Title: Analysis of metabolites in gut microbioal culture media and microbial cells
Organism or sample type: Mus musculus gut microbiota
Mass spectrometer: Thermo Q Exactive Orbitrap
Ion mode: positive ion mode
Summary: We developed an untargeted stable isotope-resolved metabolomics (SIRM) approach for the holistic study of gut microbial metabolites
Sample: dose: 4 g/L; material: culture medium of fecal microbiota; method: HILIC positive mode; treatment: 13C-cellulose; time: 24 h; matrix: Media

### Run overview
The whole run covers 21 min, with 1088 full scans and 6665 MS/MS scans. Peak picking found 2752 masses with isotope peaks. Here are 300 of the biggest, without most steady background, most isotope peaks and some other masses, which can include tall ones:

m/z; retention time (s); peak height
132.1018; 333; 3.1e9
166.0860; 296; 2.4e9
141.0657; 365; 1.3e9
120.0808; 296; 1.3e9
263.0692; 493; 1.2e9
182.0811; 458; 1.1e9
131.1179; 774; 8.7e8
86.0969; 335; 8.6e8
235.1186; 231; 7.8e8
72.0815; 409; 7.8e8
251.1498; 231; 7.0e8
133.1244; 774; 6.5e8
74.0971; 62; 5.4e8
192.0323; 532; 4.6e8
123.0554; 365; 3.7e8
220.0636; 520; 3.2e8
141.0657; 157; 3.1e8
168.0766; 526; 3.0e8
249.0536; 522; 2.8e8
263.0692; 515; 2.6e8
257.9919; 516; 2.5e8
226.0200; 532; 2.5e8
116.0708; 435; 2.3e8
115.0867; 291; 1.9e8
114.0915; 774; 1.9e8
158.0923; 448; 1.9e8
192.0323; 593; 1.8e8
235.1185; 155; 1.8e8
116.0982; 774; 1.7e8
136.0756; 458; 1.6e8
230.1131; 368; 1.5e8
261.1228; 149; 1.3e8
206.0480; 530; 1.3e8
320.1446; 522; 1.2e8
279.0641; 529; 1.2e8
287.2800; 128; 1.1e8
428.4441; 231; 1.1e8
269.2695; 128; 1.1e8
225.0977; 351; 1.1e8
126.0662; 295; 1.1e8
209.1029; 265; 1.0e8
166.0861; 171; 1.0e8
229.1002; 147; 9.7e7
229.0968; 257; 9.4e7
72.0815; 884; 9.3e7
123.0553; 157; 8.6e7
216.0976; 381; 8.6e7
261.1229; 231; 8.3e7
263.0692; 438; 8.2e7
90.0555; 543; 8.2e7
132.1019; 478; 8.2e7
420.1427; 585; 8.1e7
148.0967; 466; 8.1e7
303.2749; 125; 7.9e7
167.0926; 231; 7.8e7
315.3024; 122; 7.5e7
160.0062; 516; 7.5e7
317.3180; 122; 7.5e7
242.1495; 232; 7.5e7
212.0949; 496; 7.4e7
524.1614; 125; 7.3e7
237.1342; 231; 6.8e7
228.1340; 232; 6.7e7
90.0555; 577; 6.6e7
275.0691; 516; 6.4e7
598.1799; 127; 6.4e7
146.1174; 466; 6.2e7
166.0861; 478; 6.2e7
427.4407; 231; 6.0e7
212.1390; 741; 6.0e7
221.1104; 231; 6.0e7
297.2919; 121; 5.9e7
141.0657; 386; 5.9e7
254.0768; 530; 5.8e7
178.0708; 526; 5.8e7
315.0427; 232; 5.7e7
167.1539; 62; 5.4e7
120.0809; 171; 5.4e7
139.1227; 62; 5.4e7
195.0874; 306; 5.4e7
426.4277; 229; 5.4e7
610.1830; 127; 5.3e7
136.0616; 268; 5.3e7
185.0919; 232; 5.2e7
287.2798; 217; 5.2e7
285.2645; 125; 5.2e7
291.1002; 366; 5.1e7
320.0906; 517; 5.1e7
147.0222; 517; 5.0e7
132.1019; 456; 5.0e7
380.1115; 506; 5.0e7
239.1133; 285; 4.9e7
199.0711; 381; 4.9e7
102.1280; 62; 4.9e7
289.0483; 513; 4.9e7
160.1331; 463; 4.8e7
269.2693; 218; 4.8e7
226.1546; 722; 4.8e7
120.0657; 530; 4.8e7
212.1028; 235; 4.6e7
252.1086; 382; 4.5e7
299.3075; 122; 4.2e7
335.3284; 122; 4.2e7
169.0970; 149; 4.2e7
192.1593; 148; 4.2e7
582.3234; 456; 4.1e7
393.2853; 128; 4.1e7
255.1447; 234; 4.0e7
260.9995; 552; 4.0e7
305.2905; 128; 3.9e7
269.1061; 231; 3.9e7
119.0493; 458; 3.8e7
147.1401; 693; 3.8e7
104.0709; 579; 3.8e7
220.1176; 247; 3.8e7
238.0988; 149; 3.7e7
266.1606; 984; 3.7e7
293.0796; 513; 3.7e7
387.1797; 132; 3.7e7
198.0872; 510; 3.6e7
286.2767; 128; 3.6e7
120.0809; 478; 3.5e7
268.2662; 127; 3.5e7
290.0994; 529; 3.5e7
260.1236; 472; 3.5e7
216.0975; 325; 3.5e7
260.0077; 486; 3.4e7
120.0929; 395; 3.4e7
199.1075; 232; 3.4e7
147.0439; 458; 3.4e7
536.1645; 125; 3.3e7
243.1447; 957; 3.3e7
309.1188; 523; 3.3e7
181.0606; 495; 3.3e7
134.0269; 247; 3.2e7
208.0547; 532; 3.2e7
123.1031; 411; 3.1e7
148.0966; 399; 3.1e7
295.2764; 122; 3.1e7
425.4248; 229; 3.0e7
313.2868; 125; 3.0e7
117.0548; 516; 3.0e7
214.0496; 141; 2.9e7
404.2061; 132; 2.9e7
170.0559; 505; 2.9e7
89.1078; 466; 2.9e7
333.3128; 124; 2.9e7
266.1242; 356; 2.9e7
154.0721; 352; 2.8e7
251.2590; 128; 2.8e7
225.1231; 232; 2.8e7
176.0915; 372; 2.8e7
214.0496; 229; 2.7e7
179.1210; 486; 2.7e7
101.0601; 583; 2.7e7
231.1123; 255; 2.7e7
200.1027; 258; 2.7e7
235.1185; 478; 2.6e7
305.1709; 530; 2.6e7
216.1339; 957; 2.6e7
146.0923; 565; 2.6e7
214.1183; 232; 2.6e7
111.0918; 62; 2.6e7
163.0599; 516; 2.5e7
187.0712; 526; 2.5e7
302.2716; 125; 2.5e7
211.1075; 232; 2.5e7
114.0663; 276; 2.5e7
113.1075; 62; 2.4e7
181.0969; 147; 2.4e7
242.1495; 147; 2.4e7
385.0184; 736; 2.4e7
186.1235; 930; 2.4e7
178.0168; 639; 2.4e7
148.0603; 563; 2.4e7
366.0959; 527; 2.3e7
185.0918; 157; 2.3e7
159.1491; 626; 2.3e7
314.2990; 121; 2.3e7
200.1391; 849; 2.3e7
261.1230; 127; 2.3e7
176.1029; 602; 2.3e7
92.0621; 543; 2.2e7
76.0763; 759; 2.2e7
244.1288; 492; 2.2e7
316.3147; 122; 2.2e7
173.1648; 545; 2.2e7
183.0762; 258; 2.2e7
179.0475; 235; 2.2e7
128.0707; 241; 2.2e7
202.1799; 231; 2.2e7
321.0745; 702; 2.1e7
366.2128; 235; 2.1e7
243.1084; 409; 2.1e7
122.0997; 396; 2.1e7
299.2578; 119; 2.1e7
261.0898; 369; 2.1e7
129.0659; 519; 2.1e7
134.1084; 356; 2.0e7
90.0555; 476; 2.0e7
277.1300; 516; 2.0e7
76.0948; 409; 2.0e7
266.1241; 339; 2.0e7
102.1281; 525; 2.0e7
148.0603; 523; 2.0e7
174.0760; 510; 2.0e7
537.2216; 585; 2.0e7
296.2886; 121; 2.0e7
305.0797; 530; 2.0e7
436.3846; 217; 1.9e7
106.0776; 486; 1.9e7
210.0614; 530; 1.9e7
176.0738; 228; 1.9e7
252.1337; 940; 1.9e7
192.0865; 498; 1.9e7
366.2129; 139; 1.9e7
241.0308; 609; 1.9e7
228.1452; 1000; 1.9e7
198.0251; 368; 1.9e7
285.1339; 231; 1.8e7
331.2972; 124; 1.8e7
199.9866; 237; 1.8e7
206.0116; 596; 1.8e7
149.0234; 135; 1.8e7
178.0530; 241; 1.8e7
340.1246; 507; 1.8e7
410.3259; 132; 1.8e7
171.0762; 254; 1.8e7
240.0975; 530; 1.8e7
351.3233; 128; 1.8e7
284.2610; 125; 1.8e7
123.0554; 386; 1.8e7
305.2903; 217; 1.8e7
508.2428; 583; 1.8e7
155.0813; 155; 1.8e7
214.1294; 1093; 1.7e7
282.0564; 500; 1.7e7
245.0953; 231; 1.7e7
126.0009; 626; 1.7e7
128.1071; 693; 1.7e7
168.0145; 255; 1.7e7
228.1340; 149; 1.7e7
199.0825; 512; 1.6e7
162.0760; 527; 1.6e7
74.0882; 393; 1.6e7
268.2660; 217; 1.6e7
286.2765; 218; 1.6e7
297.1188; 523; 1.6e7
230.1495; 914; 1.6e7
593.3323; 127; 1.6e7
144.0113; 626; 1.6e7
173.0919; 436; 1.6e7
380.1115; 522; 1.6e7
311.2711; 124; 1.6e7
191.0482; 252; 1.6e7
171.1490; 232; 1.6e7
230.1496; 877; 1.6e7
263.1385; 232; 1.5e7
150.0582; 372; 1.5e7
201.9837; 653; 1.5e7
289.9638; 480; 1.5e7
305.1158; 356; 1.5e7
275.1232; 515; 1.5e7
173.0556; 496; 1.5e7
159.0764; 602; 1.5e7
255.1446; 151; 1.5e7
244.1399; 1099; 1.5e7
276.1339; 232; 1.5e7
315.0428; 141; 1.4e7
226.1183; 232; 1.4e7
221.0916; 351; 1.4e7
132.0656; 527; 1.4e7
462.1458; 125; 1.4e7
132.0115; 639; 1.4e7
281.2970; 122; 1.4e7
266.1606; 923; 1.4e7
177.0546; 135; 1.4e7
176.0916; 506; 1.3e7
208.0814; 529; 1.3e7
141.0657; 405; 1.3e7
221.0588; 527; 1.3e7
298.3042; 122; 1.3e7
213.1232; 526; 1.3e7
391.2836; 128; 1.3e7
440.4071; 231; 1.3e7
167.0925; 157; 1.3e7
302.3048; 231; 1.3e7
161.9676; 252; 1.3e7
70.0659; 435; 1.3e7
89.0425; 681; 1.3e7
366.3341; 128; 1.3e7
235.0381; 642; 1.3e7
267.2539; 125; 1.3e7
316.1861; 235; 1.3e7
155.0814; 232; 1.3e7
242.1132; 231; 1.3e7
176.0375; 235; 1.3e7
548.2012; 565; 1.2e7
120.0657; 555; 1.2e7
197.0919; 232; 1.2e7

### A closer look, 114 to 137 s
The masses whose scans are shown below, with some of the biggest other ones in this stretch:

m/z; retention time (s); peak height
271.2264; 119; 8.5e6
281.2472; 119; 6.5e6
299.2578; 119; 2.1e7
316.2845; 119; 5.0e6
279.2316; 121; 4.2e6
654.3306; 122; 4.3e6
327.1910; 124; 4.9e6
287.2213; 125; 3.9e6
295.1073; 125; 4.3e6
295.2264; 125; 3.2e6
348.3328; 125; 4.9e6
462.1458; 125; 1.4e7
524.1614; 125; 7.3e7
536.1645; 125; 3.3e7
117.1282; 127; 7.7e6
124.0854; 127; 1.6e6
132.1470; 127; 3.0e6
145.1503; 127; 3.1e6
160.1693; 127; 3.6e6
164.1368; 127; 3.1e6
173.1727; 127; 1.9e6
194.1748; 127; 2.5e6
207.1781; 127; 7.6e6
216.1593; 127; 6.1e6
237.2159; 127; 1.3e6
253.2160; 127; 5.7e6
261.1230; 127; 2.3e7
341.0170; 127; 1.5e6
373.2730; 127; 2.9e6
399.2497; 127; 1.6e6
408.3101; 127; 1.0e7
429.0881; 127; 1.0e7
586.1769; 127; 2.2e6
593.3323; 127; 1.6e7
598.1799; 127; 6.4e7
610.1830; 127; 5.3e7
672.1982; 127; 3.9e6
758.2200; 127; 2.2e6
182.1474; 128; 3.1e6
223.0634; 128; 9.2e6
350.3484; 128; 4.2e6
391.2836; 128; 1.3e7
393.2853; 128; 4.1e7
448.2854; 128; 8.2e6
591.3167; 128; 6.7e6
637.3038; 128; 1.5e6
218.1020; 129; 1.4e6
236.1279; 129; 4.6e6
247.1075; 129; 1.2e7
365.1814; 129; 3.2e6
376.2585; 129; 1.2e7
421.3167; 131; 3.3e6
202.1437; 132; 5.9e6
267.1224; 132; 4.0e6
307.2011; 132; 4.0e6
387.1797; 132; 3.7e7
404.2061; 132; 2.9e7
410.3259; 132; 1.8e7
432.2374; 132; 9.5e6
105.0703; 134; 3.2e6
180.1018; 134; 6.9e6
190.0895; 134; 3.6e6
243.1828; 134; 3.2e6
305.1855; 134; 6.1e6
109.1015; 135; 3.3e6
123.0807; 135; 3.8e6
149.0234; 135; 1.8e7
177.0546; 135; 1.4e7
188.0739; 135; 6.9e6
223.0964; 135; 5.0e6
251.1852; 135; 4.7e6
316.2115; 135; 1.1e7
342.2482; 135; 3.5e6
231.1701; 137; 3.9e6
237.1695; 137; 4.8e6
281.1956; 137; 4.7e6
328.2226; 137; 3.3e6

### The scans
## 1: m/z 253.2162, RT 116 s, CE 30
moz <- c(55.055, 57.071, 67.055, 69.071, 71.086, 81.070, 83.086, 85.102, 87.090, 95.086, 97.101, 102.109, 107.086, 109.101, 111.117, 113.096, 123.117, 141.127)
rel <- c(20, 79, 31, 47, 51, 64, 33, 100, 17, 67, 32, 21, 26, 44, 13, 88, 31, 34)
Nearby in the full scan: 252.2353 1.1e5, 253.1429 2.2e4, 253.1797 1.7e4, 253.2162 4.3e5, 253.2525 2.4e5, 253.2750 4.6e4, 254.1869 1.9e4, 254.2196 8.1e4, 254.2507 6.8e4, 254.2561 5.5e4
Composition C16H29O2+; not identified further. Estimated probability 1.00.

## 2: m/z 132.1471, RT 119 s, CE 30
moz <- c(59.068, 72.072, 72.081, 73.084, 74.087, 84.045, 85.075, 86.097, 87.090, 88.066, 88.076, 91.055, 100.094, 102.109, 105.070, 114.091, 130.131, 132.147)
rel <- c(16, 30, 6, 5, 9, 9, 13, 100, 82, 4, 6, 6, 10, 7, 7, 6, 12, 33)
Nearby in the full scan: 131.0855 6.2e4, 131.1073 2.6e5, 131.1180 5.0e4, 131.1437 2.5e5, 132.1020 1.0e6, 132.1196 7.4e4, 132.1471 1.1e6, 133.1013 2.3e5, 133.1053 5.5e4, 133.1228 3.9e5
Mass differences fit C2H7N to 87.090. Formula: undetermined. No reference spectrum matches. The spectrum may be mixed.

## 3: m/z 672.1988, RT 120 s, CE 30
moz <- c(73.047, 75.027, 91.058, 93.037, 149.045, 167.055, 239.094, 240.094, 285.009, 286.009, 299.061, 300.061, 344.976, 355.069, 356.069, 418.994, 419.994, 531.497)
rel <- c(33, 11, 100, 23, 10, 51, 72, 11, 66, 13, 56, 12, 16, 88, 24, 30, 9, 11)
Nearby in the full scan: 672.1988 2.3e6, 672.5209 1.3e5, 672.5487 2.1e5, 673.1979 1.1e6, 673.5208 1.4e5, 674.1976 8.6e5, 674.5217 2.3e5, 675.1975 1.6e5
Reads as siloxane background ion. Estimated probability 0.95.

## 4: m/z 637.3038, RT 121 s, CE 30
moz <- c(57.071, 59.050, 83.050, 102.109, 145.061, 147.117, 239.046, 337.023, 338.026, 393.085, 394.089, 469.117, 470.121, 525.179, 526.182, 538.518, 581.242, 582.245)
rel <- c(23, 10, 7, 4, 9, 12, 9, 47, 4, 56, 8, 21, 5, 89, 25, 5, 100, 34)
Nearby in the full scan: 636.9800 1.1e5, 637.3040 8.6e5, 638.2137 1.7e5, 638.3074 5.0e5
Mass differences fit C4H8 to 581.242. Best ion formula, uncertain: C33H51O8P2+. Estimated probability 0.58.
Candidates for C33H50O8P2 [M+H]+, with the chance of each: CC(C)(C)c1ccc(OP2(=O)OCC3(CO2)COP(=O)(Oc2ccc(C(C)(C)C)cc2C(C)(C)C)OC3)c(C(C)(C)C)c1 47% | other 53%

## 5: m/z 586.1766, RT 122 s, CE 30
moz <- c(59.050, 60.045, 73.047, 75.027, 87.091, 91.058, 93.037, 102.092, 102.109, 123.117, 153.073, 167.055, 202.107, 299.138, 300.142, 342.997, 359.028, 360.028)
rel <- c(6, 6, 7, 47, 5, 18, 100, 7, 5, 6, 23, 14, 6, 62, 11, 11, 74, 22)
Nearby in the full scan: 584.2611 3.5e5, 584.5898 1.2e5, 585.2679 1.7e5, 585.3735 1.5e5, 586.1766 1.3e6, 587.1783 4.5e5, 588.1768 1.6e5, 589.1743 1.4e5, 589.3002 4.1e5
By mass alone: 123.117 C9H15+, 102.092 C5H12NO+. Formula: undetermined. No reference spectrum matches.

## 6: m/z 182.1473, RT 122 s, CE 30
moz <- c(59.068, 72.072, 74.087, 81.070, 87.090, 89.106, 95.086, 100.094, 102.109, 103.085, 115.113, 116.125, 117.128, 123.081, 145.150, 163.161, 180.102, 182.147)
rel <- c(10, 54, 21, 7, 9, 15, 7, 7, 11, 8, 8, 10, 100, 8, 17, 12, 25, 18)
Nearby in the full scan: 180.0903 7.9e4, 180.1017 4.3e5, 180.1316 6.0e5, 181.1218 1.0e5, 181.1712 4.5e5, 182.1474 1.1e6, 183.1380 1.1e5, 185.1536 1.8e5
Formula: undetermined. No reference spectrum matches.

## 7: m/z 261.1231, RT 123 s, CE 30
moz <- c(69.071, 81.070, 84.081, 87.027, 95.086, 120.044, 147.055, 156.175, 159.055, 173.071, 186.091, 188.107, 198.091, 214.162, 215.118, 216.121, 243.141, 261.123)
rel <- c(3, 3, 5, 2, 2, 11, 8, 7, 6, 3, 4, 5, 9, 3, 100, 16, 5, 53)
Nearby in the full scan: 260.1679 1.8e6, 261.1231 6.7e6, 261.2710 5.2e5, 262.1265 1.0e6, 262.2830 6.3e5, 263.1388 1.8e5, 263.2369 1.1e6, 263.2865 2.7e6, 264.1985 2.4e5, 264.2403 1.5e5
C14H17N2O3+; most likely C14H16N2O3 as [M+H]+. No structure assigned. Estimated probability 0.94.
Candidates for C14H16N2O3 [M+H]+, with the chance of each: 4-methyl-2-[(3-oxoisoindol-1-ylidene)amino]pentanoic acid, CC(C)CC(N=C1NC(=O)c2ccccc21)C(=O)O 11% | other 89%

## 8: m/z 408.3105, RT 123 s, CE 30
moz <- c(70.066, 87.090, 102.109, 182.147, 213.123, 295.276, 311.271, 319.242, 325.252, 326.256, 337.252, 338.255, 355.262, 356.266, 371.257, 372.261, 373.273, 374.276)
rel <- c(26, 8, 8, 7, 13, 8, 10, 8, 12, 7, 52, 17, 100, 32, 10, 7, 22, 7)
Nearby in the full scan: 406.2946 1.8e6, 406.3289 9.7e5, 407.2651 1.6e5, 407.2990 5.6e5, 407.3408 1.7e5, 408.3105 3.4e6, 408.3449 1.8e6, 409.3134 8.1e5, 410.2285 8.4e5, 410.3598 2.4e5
Mass differences fit H2O + NH3 to 373.273. Best ion formula, uncertain: C24H42NO4+. This ion alone may not settle the call. Estimated probability 0.74.

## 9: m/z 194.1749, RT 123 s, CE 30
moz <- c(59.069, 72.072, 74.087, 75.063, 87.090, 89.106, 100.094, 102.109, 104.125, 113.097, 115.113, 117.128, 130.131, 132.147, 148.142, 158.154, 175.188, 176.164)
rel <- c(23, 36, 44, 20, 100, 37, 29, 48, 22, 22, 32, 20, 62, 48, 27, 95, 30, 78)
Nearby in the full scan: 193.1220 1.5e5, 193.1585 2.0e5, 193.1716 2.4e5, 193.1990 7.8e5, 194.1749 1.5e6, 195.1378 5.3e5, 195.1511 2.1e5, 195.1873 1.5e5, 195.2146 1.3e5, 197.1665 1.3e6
Mass differences fit H2O to 176.164, 2 H2O to 158.154. Best ion formula, uncertain: C9H24NO3+. Much of the strong signal is not assigned to this ion.

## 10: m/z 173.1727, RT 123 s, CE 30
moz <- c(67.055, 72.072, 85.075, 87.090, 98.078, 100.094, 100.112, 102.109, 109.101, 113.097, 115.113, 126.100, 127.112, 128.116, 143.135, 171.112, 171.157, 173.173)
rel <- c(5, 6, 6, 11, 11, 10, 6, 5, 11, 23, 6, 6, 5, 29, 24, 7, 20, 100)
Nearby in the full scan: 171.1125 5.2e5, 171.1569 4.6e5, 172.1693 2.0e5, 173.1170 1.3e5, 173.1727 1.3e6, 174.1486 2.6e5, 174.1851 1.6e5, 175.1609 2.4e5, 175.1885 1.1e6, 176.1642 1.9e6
Mass differences fit C2H7N to 128.116. Formula: undetermined. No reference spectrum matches.

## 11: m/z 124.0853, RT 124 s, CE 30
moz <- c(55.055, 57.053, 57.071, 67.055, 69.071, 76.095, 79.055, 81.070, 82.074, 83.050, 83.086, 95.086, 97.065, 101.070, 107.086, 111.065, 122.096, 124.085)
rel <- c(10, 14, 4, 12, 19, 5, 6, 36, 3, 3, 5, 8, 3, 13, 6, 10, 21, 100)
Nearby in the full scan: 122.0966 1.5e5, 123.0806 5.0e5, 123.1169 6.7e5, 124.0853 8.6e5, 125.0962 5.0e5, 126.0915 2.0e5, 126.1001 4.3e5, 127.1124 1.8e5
Formula: undetermined. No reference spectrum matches.

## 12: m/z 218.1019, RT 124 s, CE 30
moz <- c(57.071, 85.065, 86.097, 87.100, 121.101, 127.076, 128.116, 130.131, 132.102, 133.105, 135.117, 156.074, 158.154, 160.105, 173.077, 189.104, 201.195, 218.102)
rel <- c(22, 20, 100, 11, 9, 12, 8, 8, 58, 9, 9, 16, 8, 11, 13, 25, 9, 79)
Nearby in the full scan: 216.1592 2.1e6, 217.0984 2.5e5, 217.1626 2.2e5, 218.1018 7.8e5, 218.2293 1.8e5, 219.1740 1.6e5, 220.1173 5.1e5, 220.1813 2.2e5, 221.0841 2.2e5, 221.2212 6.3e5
Mass differences fit C3H2O3 to 132.102. Best ion formula, uncertain: C9H16NO5+. Estimated probability 0.58.

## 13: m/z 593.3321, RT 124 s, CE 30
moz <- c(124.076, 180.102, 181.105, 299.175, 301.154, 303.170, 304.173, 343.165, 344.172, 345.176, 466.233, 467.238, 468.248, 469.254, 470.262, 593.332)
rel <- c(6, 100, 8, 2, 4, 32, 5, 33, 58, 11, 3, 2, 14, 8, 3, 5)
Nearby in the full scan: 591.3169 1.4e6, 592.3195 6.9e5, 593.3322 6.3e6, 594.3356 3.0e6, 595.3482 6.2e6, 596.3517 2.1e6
[M+H]+ of C33H44N4O6; a weak lead is Urobilinogen, CCC1=C(C)C(Cc2[nH]c(Cc3[nH]c(CC4NC(=O)C(C)=C4CC)c(C)c3CCC(=O)O)c(CCC(=O)O)c2C)NC1=O or something close to it. Estimated probability 0.51. Class: Tetrapyrroles and derivatives.
Candidates for C33H44N4O6 [M+H]+, with the chance of each: Urobilinogen, CCC1=C(C)C(Cc2[nH]c(Cc3[nH]c(CC4NC(=O)C(C)=C4CC)c(C)c3CCC(=O)O)c(CCC(=O)O)c2C)NC1=O 37% | CCC1=C(C)C(Cc2[nH]c(Cc3[nH]c(CC4NC(=O)C(CC)=C4C)c(C)c3CCC(=O)O)c(CCC(=O)O)c2C)NC1=O 6% | other 57%

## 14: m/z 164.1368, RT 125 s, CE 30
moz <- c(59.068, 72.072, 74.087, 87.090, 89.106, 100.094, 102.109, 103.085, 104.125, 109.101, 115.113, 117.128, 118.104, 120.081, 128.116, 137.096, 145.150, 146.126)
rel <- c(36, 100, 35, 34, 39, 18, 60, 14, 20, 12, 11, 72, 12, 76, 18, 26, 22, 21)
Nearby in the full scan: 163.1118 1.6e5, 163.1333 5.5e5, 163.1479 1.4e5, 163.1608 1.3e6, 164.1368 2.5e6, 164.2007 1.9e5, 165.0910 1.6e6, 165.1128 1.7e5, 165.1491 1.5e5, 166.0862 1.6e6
Mass differences fit H2O to 146.126, 2 H2O to 128.116, C2H5NO2 to 89.106. Formula: undetermined. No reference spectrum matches.

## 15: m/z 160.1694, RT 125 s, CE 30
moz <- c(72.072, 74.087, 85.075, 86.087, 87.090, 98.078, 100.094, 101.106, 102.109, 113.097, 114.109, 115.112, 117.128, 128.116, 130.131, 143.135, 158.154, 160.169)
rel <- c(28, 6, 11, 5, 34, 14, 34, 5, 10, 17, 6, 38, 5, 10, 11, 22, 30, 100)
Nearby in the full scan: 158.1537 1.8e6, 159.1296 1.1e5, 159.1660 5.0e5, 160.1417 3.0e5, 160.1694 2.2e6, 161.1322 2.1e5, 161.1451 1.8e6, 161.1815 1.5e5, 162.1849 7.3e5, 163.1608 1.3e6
Mass differences fit C2H7N to 115.112. Best ion formula, uncertain: C9H22NO+.

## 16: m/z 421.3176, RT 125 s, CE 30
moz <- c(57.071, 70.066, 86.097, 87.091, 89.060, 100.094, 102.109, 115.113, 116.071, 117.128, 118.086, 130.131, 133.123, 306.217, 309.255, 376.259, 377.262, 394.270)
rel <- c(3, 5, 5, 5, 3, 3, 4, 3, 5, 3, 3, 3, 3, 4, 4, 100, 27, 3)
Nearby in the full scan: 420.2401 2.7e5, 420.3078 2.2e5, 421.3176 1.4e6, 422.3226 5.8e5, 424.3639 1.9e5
Best ion formula, uncertain: C23H41N4O3+. Estimated probability 0.51.

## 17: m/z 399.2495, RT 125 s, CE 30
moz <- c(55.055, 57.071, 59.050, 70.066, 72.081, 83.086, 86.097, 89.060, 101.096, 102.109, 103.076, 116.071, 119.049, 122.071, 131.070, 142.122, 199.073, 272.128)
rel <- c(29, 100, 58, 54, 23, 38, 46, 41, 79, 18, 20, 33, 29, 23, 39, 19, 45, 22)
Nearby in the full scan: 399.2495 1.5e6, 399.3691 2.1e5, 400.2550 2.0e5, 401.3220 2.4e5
By mass alone: 131.070 C6H11O3+, 101.096 C6H13O+, 89.060 C4H9O2+, 86.097 C5H12N+, 70.066 C4H8N+. Formula: undetermined. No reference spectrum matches.

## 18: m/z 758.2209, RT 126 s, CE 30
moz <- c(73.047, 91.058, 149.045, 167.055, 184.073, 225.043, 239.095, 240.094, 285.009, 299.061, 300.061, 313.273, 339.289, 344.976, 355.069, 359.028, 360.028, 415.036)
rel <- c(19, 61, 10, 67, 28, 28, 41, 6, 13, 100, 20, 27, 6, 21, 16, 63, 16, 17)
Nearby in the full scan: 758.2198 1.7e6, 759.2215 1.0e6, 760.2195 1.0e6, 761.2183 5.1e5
Reads as siloxane background ion. Estimated probability 0.95.

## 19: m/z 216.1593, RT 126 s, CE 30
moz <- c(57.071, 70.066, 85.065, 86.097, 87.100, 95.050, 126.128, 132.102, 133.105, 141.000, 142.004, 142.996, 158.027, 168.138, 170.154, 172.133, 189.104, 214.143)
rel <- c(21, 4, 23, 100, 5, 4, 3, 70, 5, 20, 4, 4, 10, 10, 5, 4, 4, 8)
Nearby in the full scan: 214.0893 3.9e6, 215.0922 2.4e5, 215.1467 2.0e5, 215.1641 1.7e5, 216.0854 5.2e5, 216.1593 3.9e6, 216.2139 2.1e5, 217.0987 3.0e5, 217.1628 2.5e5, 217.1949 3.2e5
C11H22NO3+; most likely C11H21NO3 as [M+H]+. No structure assigned. Estimated probability 0.95. Class: Carboxylic acids and derivatives.

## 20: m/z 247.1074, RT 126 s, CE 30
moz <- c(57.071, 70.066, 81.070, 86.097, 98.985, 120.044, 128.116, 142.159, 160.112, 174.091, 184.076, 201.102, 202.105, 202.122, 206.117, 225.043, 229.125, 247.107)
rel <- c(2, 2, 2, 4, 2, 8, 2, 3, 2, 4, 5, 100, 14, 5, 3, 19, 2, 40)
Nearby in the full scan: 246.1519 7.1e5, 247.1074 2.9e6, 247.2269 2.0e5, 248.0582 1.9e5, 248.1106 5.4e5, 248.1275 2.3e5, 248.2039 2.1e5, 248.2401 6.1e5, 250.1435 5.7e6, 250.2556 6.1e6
C13H15N2O3+; most likely C13H14N2O3 as [M+H]+. No structure assigned. Estimated probability 0.93.

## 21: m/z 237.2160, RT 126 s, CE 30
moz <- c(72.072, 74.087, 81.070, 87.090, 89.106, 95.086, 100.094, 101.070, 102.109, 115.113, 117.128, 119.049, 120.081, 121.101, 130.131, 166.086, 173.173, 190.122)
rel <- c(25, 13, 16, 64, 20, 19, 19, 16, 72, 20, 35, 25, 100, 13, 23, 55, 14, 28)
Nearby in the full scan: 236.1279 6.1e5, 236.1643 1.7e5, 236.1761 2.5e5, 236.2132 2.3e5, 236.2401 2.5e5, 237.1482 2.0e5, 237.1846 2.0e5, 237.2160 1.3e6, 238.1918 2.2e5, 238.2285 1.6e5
Formula: undetermined. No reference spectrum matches.

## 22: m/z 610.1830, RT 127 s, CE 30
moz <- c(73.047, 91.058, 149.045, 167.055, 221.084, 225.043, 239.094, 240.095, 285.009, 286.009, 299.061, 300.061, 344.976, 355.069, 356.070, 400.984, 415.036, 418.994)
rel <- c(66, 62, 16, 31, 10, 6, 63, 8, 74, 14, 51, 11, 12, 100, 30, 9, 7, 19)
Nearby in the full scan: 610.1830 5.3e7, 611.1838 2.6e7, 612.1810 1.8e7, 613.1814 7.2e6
Reads as siloxane background ion. Estimated probability 0.95.

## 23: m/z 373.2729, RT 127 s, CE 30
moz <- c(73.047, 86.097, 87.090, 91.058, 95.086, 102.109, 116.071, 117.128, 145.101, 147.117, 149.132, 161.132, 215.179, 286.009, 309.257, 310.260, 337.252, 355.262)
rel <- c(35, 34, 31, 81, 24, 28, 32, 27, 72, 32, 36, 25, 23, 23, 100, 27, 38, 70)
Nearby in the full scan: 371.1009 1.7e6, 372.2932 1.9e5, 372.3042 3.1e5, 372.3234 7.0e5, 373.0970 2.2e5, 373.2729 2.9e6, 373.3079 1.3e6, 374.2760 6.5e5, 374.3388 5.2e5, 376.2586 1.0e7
Appears at about the same time as scan 8, and together they fit one molecule, C24H38O4, as [M+NH4]+ there and [M+H-H2O]+ here. From this scan alone: Mass differences fit H2O to 355.262, 2 H2O to 337.252, CH2O2 + H2O to 309.257. By mass alone: 149.132 C11H17+, 147.117 C11H15+, 145.101 C11H13+, 116.071 C5H10NO2+, 86.097 C5H12N+. Formula: undetermined. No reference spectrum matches.

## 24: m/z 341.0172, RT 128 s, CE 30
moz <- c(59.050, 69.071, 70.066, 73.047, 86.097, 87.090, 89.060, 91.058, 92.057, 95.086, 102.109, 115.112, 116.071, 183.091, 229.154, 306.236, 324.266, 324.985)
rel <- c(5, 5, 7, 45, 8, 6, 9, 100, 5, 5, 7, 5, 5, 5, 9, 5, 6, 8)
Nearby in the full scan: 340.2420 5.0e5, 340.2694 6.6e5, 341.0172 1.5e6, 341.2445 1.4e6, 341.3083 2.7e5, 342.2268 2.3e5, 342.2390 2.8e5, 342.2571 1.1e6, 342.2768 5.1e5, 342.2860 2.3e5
By mass alone: 116.071 C5H10NO2+, 89.060 C4H9O2+, 86.097 C5H12N+, 70.066 C4H8N+. Formula: undetermined. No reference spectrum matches. The spectrum may be mixed.

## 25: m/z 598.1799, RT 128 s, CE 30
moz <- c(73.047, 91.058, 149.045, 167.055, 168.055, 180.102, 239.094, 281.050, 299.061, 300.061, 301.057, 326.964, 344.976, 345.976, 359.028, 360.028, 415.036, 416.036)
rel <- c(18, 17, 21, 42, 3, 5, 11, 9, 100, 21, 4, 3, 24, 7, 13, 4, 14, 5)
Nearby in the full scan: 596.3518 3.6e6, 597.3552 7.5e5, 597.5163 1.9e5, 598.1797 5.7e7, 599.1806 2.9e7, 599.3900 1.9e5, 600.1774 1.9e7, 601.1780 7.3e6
Reads as siloxane background ion. Estimated probability 0.95.

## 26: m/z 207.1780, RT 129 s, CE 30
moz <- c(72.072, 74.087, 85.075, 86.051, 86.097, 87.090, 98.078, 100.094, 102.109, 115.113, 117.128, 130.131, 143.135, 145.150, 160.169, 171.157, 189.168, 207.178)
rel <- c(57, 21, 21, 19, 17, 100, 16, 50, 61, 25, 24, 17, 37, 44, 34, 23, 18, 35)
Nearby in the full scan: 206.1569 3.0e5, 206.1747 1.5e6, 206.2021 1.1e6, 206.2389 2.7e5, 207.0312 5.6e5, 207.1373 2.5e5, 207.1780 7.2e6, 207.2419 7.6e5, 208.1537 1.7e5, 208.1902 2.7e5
Mass differences fit H2O to 189.168, 2 H2O to 171.157. By mass alone: 117.128 C7H17O+. Formula: undetermined. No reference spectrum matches.

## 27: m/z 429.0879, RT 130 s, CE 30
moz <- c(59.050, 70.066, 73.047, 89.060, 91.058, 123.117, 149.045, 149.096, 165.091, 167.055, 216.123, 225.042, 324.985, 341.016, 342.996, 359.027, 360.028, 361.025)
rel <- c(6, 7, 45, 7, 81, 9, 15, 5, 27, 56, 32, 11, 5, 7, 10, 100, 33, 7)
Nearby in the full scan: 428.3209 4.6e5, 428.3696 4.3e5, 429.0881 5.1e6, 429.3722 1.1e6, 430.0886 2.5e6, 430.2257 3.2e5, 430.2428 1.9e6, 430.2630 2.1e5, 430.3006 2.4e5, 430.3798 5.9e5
Reads as siloxane background ion. Estimated probability 0.95.

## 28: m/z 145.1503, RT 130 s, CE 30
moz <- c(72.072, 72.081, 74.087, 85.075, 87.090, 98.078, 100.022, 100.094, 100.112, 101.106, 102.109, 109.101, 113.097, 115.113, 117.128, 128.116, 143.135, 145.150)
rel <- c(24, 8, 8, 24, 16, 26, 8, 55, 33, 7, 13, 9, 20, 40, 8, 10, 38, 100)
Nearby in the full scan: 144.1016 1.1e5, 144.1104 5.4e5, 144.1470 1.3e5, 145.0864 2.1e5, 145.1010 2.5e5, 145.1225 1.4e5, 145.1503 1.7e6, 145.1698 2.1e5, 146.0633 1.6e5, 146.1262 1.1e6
Mass differences fit C2H7N to 100.094. Formula: undetermined. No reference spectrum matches.

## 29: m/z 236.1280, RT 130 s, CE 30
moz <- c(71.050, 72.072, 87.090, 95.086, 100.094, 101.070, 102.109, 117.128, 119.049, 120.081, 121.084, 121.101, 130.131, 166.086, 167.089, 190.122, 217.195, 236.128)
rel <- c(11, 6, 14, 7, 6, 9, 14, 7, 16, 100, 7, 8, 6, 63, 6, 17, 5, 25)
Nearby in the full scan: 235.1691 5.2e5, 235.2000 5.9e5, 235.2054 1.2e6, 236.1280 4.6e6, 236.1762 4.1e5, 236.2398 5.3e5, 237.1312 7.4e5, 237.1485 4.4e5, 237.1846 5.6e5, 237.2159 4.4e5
C13H18NO3+; most likely C13H17NO3 as [M+H]+. No structure assigned. Estimated probability 0.79. Class: Carboxylic acids and derivatives.
Candidates for C13H17NO3 [M+H]+, with the chance of each: Phe-C4:0, CCCC(=O)NC(Cc1ccccc1)C(=O)O 15% | 2-(2-methylpropanoylamino)-3-phenylpropanoic acid, CC(C)C(=O)NC(Cc1ccccc1)C(=O)O 13% | other 72%

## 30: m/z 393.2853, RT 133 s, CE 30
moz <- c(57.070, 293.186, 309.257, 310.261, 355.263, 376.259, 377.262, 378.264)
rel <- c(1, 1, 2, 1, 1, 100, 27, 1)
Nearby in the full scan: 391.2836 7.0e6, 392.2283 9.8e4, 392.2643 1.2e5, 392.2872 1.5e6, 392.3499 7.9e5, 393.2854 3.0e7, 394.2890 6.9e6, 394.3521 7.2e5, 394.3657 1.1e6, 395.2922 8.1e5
Best ion formula, uncertain: C21H37N4O3+. Estimated probability 0.60.
Candidates for C21H33N3O3 [M+NH4]+, with the chance of each: CC(C)(C)C(=O)Nc1cc(NC(=O)C(C)(C)C)cc(NC(=O)C(C)(C)C)c1 46% | other 54%

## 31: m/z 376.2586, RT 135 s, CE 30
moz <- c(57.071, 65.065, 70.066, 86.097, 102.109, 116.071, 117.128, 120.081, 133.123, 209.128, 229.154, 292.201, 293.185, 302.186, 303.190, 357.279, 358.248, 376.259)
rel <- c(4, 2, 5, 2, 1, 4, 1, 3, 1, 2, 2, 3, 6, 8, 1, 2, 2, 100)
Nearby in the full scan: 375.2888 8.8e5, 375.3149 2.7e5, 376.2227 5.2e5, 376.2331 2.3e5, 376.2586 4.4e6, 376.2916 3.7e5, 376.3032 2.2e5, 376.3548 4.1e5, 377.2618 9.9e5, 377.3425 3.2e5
Elutes with scan 30, whose fragments include this mass, so it may be a piece formed before the scan. Without that clue: Mass differences fit H2O to 358.248. C21H34N3O3+; most likely C21H33N3O3 as [M+H]+. No structure assigned. Estimated probability 0.81.
Candidates for C21H33N3O3 [M+H]+, with the chance of each: CC(C)(C)C(=O)Nc1cc(NC(=O)C(C)(C)C)cc(NC(=O)C(C)(C)C)c1 43% | other 57%

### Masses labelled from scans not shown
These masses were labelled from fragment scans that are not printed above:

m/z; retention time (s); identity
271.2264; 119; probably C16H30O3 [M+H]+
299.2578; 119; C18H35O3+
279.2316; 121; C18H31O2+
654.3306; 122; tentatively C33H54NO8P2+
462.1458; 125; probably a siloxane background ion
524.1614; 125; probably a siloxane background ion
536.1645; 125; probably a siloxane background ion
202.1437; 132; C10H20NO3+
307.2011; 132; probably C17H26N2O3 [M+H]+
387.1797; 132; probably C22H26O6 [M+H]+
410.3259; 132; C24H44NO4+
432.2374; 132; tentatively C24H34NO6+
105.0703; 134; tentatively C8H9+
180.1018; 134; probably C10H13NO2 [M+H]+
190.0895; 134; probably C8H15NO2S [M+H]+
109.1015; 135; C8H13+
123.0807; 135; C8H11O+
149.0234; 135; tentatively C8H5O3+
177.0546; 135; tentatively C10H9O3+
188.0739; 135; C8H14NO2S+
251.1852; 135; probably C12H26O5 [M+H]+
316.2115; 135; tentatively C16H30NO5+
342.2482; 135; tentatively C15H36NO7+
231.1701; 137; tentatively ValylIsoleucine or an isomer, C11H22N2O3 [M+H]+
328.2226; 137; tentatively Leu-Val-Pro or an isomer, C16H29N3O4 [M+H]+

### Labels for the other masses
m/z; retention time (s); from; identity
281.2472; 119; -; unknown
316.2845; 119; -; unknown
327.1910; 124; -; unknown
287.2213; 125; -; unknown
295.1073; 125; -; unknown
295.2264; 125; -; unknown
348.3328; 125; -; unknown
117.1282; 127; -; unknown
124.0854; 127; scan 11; unknown
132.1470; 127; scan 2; unknown
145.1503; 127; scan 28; unknown
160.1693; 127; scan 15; tentatively C9H22NO+
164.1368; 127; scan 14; unknown
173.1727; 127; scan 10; unknown
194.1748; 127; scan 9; tentatively C9H24NO3+ (the spectrum may be mixed)
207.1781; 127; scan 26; unknown
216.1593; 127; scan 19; probably C11H21NO3 [M+H]+
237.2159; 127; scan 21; unknown
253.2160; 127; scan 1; C16H29O2+
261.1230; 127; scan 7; probably C14H16N2O3 [M+H]+
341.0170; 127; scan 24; unknown
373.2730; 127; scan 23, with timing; probably [M+H-H2O]+ of the molecule that gives 408.3101 (tentatively C24H38O4)
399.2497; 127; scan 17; unknown
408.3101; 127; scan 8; tentatively C24H42NO4+, which with 391.2836 and 373.2730 fits [M+NH4]+ of C24H38O4
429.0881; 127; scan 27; probably a siloxane background ion
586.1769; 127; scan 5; unknown
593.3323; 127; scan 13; tentatively Urobilinogen or an isomer, C33H44N4O6 [M+H]+
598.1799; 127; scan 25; probably a siloxane background ion
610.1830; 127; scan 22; probably a siloxane background ion
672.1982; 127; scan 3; probably a siloxane background ion
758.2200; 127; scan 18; probably a siloxane background ion
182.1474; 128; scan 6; unknown
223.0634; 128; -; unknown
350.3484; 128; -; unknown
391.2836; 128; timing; probably [M+H]+ of the molecule that gives 408.3101 (tentatively C24H38O4)
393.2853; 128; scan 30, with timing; probably [M+NH4]+ of the molecule that gives 376.2585 (C21H33N3O3)
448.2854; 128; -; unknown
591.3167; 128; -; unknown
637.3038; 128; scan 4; tentatively C33H51O8P2+
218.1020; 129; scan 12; tentatively C9H16NO5+
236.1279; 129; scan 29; probably C13H17NO3 [M+H]+
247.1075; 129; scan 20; probably C13H14N2O3 [M+H]+
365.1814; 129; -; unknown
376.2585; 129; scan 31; probably C21H33N3O3 [M+H]+
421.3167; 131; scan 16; tentatively C23H41N4O3+
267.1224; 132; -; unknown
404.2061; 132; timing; probably [M+NH4]+ of the molecule that gives 387.1797 (C22H26O6)
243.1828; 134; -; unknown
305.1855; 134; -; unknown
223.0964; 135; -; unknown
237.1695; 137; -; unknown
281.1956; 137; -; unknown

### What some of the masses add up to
- At 127 s, 3 masses probably come from one molecule, C24H38O4: 408.3101 [M+NH4]+, 391.2836 [M+H]+ and 373.2730 [M+H-H2O]+.
- At 129 s, 2 masses probably come from one molecule, C21H33N3O3: 376.2585 [M+H]+ and 393.2853 [M+NH4]+.
- At 132 s, 2 masses probably come from one molecule, C22H26O6: 387.1797 [M+H]+ and 404.2061 [M+NH4]+.